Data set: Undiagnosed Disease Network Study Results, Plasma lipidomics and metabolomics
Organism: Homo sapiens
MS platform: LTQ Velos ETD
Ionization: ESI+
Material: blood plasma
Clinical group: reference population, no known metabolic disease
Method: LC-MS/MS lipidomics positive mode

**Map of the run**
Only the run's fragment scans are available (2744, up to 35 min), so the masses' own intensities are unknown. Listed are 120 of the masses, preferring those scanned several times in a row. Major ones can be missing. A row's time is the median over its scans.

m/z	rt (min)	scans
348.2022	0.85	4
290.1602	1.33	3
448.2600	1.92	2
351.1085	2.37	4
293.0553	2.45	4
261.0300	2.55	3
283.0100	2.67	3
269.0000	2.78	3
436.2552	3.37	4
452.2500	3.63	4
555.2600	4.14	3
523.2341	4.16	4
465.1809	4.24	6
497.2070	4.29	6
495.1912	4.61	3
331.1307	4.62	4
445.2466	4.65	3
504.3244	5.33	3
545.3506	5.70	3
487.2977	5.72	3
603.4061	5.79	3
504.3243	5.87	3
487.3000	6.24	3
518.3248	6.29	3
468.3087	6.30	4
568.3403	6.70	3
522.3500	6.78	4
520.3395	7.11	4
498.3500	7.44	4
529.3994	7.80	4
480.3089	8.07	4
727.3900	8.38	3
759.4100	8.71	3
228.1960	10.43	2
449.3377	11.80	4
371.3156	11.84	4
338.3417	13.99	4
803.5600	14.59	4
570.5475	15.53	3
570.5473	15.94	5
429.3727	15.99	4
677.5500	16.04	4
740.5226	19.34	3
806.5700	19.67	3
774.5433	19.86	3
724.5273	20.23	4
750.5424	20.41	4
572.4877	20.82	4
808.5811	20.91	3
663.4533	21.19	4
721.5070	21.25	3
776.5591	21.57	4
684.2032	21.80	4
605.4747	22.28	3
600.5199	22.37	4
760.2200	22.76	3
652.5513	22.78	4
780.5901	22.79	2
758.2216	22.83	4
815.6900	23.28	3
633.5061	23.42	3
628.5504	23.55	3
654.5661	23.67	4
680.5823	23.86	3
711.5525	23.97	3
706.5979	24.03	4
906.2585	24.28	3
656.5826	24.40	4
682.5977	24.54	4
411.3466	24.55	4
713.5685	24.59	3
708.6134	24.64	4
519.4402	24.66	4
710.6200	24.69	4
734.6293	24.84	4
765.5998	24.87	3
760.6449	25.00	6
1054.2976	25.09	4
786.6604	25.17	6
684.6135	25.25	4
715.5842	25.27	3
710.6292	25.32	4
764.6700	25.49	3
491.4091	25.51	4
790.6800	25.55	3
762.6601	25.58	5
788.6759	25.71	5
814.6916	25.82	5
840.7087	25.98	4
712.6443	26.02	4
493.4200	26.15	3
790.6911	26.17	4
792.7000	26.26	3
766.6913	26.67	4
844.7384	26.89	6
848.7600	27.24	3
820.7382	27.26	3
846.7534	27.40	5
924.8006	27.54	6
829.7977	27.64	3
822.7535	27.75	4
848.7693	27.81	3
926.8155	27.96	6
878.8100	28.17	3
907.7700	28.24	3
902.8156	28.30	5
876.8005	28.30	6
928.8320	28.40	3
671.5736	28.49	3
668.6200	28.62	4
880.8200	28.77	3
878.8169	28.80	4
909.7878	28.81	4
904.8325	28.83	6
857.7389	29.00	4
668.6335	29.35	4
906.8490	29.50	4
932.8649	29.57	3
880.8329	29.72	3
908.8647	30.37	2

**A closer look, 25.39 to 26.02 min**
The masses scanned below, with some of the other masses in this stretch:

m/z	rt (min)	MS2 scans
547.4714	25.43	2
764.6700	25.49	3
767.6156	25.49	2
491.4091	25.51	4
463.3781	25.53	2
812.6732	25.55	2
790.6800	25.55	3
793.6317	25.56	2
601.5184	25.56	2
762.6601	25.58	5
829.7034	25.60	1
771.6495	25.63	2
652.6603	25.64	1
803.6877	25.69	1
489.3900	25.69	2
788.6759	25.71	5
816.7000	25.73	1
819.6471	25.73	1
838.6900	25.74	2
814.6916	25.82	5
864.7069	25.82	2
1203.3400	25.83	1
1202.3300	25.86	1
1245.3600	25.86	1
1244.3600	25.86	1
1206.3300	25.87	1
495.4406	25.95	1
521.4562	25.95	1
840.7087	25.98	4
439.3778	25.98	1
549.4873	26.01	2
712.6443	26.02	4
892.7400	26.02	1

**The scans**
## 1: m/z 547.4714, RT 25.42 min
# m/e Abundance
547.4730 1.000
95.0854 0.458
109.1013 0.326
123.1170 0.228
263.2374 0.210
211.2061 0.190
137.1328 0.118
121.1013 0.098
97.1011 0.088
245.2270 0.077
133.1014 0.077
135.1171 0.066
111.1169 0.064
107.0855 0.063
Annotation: Composition C35H63O4+; not identified further.
Peak formulas, by exact mass: 547.4730 = C35H63O4+ precursor; 263.2374 = C18H31O+; 245.2270 = C18H29+; 211.2061 = C14H27O+; 137.1328 = C10H17+; 135.1171 = C10H15+; 133.1014 = C10H13+; 123.1170 = C9H15+; 121.1013 = C9H13+; 111.1169 = C8H15+; 109.1013 = C8H13+; 107.0855 = C8H11+; 97.1011 = C7H13+; 95.0854 = C7H11+

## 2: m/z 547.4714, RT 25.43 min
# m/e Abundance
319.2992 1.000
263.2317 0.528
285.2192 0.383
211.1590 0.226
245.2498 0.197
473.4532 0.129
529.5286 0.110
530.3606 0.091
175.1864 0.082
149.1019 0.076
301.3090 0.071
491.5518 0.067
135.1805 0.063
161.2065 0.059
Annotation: Ion formula probably C35H63O4+.

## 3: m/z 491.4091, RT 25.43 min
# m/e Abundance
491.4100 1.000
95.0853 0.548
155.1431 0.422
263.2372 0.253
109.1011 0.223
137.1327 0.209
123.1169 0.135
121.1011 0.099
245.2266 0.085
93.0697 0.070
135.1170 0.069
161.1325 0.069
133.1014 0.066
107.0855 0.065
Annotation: Composition C31H55O4+; not identified further. Class: Glycerolipids.
Peak formulas, by exact mass: 491.4100 = C31H55O4+ precursor; 263.2372 = C18H31O+; 245.2266 = C18H29+; 161.1325 = C12H17+; 155.1431 = C10H19O+; 137.1327 = C10H17+; 135.1170 = C10H15+; 133.1014 = C10H13+; 123.1169 = C9H15+; 121.1011 = C9H13+; 109.1011 = C8H13+; 107.0855 = C8H11+; 95.0853 = C7H11+; 93.0697 = C7H9+

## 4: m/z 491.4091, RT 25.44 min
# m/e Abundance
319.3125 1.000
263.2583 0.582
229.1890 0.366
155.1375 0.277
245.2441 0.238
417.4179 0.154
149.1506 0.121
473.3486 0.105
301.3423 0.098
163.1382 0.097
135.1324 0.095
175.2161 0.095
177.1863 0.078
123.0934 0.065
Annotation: Composition C31H55O4+; not identified further. This scan alone may not settle the call.

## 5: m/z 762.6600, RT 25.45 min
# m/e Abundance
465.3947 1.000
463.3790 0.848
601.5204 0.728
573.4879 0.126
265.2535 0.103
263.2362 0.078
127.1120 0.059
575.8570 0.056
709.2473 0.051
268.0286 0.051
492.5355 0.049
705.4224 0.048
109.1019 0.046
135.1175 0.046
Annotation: [M+NH4]+ of TG 44:3, C47H84O6 (rule-based lipid annotation).
Peak formulas, by exact mass: 601.5204 = C39H69O4+; 573.4879 = C37H65O4+; 465.3947 = C29H53O4+; 463.3790 = C29H51O4+; 265.2535 = C18H33O+; 263.2362 = C18H31O+; 135.1175 = C10H15+; 127.1120 = C8H15O+; 109.1019 = C8H13+

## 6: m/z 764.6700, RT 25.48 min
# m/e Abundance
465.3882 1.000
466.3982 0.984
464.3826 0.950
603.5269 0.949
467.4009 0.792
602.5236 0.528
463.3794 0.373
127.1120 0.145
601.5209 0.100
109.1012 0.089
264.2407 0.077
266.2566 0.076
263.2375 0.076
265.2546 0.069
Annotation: Low-mass fragments fit 127.1120 C8H15O+, 109.1012 C8H13+.

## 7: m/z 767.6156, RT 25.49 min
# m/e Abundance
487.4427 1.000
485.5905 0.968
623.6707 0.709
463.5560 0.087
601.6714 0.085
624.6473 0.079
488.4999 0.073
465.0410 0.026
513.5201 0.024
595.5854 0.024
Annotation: Composition C47H84NaO6+; not identified further. This scan alone may not settle the call.

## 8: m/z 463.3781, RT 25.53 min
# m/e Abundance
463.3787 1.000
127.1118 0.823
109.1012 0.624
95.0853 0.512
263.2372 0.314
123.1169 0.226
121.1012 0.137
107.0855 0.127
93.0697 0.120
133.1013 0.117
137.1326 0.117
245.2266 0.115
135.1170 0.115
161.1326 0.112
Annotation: Composition C29H51O4+; not identified further. Class: Glycerolipids.
Peak formulas, by exact mass: 463.3787 = C29H51O4+ precursor; 263.2372 = C18H31O+; 245.2266 = C18H29+; 161.1326 = C12H17+; 137.1326 = C10H17+; 135.1170 = C10H15+; 133.1013 = C10H13+; 127.1118 = C8H15O+; 123.1169 = C9H15+; 121.1012 = C9H13+; 109.1012 = C8H13+; 107.0855 = C8H11+; 95.0853 = C7H11+; 93.0697 = C7H9+

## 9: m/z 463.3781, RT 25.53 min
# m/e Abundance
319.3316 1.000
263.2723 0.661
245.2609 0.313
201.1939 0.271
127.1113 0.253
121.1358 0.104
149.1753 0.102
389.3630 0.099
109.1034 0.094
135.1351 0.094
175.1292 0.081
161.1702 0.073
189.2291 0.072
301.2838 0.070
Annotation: Composition C29H51O4+; not identified further. This scan alone may not settle the call.

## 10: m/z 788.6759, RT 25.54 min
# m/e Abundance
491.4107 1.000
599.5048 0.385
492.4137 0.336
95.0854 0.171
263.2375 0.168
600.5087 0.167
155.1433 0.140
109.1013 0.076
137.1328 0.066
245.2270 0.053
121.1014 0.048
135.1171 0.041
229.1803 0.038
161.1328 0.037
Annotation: [M+NH4]+ of TG 46:4, C49H86O6 (rule-based lipid annotation).
Peak formulas, by exact mass: 599.5048 = C39H67O4+; 491.4107 = C31H55O4+; 263.2375 = C18H31O+; 245.2270 = C18H29+; 155.1433 = C10H19O+; 137.1328 = C10H17+; 135.1171 = C10H15+; 121.1014 = C9H13+; 109.1013 = C8H13+; 95.0854 = C7H11+

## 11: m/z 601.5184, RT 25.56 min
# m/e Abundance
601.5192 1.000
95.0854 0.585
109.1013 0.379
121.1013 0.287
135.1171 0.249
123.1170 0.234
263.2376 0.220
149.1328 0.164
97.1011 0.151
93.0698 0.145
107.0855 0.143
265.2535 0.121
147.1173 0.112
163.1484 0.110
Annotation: Ion formula probably C39H69O4+.
Peak formulas, by exact mass: 601.5192 = C39H69O4+ precursor; 265.2535 = C18H33O+; 263.2376 = C18H31O+; 163.1484 = C12H19+; 149.1328 = C11H17+; 147.1173 = C11H15+; 135.1171 = C10H15+; 123.1170 = C9H15+; 121.1013 = C9H13+; 109.1013 = C8H13+; 107.0855 = C8H11+; 97.1011 = C7H13+; 95.0854 = C7H11+; 93.0698 = C7H9+

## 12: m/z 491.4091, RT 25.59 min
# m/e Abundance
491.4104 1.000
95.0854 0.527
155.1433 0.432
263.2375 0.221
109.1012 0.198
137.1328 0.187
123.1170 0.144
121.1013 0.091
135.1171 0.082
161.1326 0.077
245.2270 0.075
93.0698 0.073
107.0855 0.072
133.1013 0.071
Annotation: Composition C31H55O4+; not identified further.
Peak formulas, by exact mass: 491.4104 = C31H55O4+ precursor; 263.2375 = C18H31O+; 245.2270 = C18H29+; 161.1326 = C12H17+; 155.1433 = C10H19O+; 137.1328 = C10H17+; 135.1171 = C10H15+; 133.1013 = C10H13+; 123.1170 = C9H15+; 121.1013 = C9H13+; 109.1012 = C8H13+; 107.0855 = C8H11+; 95.0854 = C7H11+; 93.0698 = C7H9+

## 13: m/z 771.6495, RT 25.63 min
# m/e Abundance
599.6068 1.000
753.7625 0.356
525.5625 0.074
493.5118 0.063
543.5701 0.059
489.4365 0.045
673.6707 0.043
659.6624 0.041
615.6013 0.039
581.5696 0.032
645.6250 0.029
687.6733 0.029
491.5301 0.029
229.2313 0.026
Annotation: Elutes with scan 10, and together they fit one molecule, C49H86O6, as [M+NH4]+ there and [M+H]+ here. That would make the ion C49H87O6+.

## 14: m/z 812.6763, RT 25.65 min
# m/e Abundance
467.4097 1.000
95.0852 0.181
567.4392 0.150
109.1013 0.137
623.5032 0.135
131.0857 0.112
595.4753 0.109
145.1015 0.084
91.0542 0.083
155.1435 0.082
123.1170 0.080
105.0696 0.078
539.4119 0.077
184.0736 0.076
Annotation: Lipid: TG 48:6 (C51H86O6, [M+NH4]+).
Peak formulas, by exact mass: 623.5032 = C41H67O4+; 595.4753 = C39H63O4+; 567.4392 = C37H59O4+; 539.4119 = C35H55O4+; 467.4097 = C29H55O4+; 155.1435 = C10H19O+; 145.1015 = C11H13+; 131.0857 = C10H11+; 123.1170 = C9H15+; 109.1013 = C8H13+; 105.0696 = C8H9+; 95.0852 = C7H11+; 91.0542 = C7H7+

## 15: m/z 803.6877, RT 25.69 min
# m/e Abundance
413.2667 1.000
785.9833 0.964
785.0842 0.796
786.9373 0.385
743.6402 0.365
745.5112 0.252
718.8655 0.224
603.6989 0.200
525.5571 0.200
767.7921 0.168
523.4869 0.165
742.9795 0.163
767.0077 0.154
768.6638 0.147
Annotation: Ion formula probably C49H91N2O6+. This ion alone may not settle the call.

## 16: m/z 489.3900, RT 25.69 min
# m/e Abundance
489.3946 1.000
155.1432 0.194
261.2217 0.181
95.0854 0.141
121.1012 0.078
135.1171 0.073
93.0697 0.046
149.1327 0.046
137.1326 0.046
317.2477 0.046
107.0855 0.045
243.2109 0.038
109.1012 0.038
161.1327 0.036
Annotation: Low-mass fragments fit 161.1327 C12H17+, 155.1432 C10H19O+, 149.1327 C11H17+, 137.1326 C10H17+, 135.1171 C10H15+, 121.1012 C9H13+, 109.1012 C8H13+, 107.0855 C8H11+, 95.0854 C7H11+, 93.0697 C7H9+. Formula candidates: C26H53N2O6+, score 0.41.

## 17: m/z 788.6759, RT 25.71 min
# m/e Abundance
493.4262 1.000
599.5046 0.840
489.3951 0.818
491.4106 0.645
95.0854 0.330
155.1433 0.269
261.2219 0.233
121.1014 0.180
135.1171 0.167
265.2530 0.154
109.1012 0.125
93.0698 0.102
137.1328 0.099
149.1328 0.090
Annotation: Lipid: TG 46:4 (C49H86O6, [M+NH4]+).
Peak formulas, by exact mass: 599.5046 = C39H67O4+; 493.4262 = C31H57O4+; 491.4106 = C31H55O4+; 489.3951 = C31H53O4+; 265.2530 = C18H33O+; 261.2219 = C18H29O+; 155.1433 = C10H19O+; 149.1328 = C11H17+; 137.1328 = C10H17+; 135.1171 = C10H15+; 121.1014 = C9H13+; 109.1012 = C8H13+; 95.0854 = C7H11+; 93.0698 = C7H9+

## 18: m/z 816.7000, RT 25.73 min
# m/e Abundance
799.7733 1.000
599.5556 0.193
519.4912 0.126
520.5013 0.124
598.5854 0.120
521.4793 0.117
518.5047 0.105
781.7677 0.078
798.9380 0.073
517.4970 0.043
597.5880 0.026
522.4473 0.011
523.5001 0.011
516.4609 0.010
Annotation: Ion formula probably C51H92NO6+. The selected precursor is its M+2 isotope peak.

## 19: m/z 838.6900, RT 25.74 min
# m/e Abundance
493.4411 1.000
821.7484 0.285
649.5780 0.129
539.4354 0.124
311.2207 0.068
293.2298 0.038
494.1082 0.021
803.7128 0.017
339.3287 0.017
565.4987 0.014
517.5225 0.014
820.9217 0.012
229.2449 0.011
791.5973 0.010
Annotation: Ion C53H92NO6+, likely [M+NH4]+ of C53H88O6; structure open. Class: Glycerolipids. This scan alone may not settle the call.
Peak formulas, by exact mass: 649.5780 = C41H77O5+; 539.4354 = C35H57NO3+•; 493.4411 = C35H57O+; 311.2207 = C18H31O4+

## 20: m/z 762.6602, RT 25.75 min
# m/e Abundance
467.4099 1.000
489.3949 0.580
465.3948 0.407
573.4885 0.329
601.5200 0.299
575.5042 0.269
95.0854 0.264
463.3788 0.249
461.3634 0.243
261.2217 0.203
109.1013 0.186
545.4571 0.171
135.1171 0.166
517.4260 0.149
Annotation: Lipid: TG 44:3 (C47H84O6, [M+NH4]+).
Peak formulas, by exact mass: 601.5200 = C39H69O4+; 575.5042 = C37H67O4+; 573.4885 = C37H65O4+; 545.4571 = C35H61O4+; 517.4260 = C33H57O4+; 489.3949 = C31H53O4+; 467.4099 = C29H55O4+; 465.3948 = C29H53O4+; 463.3788 = C29H51O4+; 461.3634 = C29H49O4+; 261.2217 = C18H29O+; 135.1171 = C10H15+; 109.1013 = C8H13+; 95.0854 = C7H11+

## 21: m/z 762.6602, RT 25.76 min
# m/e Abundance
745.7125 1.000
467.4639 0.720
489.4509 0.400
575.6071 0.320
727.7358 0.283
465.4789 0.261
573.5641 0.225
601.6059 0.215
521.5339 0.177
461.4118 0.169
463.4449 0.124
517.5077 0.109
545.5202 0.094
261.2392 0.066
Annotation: Composition C47H88NO6+; not identified further. This scan alone may not settle the call.

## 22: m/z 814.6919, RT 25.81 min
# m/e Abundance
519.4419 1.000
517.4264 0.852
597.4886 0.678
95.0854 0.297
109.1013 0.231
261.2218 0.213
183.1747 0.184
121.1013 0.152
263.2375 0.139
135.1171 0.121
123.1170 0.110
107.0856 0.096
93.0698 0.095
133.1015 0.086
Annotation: triacylglycerol; TG 48:5; C51H88O6; [M+NH4]+.
Peak formulas, by exact mass: 597.4886 = C39H65O4+; 519.4419 = C33H59O4+; 517.4264 = C33H57O4+; 263.2375 = C18H31O+; 261.2218 = C18H29O+; 183.1747 = C12H23O+; 135.1171 = C10H15+; 133.1015 = C10H13+; 123.1170 = C9H15+; 121.1013 = C9H13+; 109.1013 = C8H13+; 107.0856 = C8H11+; 95.0854 = C7H11+; 93.0698 = C7H9+

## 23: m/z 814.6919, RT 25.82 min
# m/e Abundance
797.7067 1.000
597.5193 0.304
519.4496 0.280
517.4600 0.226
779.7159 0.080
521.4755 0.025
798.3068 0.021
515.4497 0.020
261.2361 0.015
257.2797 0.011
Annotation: Ion formula probably C51H92NO6+. This scan alone may not settle the call. Some main peaks are unassigned, so the spectrum may be mixed.

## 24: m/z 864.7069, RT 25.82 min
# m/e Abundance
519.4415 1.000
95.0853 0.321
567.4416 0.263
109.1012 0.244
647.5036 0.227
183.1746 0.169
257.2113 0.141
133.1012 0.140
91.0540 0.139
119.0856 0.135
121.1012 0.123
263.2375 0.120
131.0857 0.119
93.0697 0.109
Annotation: Level 3: TG 52:8 | C55H90O6 | [M+NH4]+.
Peak formulas, by exact mass: 647.5036 = C43H67O4+; 567.4416 = C37H59O4+; 519.4415 = C33H59O4+; 263.2375 = C18H31O+; 257.2113 = C15H29O3+; 183.1746 = C12H23O+; 133.1012 = C10H13+; 131.0857 = C10H11+; 121.1012 = C9H13+; 119.0856 = C9H11+; 109.1012 = C8H13+; 95.0853 = C7H11+; 93.0697 = C7H9+; 91.0540 = C7H7+

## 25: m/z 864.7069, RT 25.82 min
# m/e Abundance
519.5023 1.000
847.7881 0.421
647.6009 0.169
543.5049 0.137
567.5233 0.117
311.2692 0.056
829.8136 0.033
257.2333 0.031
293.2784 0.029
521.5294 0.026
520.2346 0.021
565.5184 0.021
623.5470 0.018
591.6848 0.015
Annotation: Ion formula probably C55H94NO6+.

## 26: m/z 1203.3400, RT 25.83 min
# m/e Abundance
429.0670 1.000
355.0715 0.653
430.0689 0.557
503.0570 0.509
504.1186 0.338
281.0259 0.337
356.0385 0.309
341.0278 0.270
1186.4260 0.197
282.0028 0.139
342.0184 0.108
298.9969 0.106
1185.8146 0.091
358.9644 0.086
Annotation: Likely siloxane background ion. This scan alone may not settle the call.

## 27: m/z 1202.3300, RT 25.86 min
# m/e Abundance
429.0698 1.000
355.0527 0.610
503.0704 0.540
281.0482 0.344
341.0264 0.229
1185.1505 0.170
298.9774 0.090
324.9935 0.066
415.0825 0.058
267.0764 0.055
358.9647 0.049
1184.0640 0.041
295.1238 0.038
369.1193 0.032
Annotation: Likely siloxane background ion. This scan alone may not settle the call.

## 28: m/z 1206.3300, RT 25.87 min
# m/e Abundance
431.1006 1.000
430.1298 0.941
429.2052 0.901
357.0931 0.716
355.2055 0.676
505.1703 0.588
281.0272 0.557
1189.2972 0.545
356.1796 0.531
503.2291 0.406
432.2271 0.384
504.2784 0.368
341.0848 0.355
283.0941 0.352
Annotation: Likely siloxane background ion. This scan alone may not settle the call.

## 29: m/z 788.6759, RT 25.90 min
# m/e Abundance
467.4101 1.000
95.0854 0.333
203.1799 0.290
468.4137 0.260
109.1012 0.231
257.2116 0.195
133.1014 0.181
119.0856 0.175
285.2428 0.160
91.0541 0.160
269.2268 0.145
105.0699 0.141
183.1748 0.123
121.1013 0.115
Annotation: Level 3: TG 46:4 | C49H86O6 | [M+NH4]+.
Peak formulas, by exact mass: 467.4101 = C29H55O4+; 285.2428 = C17H33O3+; 269.2268 = C20H29+; 257.2116 = C15H29O3+; 203.1799 = C15H23+; 183.1748 = C12H23O+; 133.1014 = C10H13+; 121.1013 = C9H13+; 119.0856 = C9H11+; 109.1012 = C8H13+; 105.0699 = C8H9+; 95.0854 = C7H11+; 91.0541 = C7H7+

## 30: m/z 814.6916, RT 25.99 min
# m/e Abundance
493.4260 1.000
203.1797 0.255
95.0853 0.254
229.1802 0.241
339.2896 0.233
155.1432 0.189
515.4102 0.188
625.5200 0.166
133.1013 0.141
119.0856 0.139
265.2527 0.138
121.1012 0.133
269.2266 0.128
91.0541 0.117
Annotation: triacylglycerol; TG 48:5; C51H88O6; [M+NH4]+.
Peak formulas, by exact mass: 625.5200 = C41H69O4+; 515.4102 = C33H55O4+; 493.4260 = C31H57O4+; 339.2896 = C21H39O3+; 269.2266 = C20H29+; 265.2527 = C18H33O+; 229.1802 = C13H25O3+; 203.1797 = C15H23+; 155.1432 = C10H19O+; 133.1013 = C10H13+; 121.1012 = C9H13+; 119.0856 = C9H11+; 95.0853 = C7H11+; 91.0541 = C7H7+

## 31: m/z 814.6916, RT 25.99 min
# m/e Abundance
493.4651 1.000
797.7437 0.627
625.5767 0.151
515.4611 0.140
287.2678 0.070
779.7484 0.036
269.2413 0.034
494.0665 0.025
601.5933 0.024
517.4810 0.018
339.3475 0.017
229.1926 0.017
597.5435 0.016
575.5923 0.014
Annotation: Ion formula probably C51H92NO6+. This scan alone may not settle the call.
Peak formulas, by exact mass: 625.5767 = C39H77O5+; 493.4651 = C35H59N+•

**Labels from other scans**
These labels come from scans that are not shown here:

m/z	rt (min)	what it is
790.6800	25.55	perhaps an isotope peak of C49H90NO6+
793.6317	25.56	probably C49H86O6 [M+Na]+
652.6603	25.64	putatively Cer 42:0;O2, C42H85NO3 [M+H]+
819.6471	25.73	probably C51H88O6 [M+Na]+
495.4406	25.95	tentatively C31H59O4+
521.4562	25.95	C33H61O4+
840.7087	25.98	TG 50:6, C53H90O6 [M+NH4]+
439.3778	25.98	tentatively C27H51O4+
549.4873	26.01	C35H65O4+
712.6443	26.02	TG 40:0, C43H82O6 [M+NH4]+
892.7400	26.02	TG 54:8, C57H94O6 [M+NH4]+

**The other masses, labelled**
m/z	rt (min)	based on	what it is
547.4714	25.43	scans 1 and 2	C35H63O4+
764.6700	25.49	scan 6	not assigned
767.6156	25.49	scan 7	probably C47H84NaO6+
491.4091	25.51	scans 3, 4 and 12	C31H55O4+
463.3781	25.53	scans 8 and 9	C29H51O4+
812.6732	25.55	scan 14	TG 48:6, C51H86O6 [M+NH4]+
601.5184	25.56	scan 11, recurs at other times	tentatively C39H69O4+ (perhaps background, or a peak's tail)
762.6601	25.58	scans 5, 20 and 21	TG 44:3, C47H84O6 [M+NH4]+
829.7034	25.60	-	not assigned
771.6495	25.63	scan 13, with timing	probably [M+H]+ of the molecule that gives 788.6759 (TG 46:4)
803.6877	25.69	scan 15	tentatively C49H91N2O6+
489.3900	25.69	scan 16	not assigned
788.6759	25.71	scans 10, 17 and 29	TG 46:4, C49H86O6 [M+NH4]+
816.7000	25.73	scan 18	perhaps an isotope peak of C51H92NO6+
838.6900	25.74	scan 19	probably C53H88O6 [M+NH4]+
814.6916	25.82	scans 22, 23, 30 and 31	TG 48:5, C51H88O6 [M+NH4]+
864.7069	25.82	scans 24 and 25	TG 52:8, C55H90O6 [M+NH4]+
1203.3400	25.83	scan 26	probably a siloxane background ion
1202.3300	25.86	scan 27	probably a siloxane background ion
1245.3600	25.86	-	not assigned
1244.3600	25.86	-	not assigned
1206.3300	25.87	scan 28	probably a siloxane background ion

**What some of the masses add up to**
- At 25.71 min, 2 masses probably come from one molecule, TG 46:4 (C49H86O6): 788.6759 [M+NH4]+ and 771.6495 [M+H]+.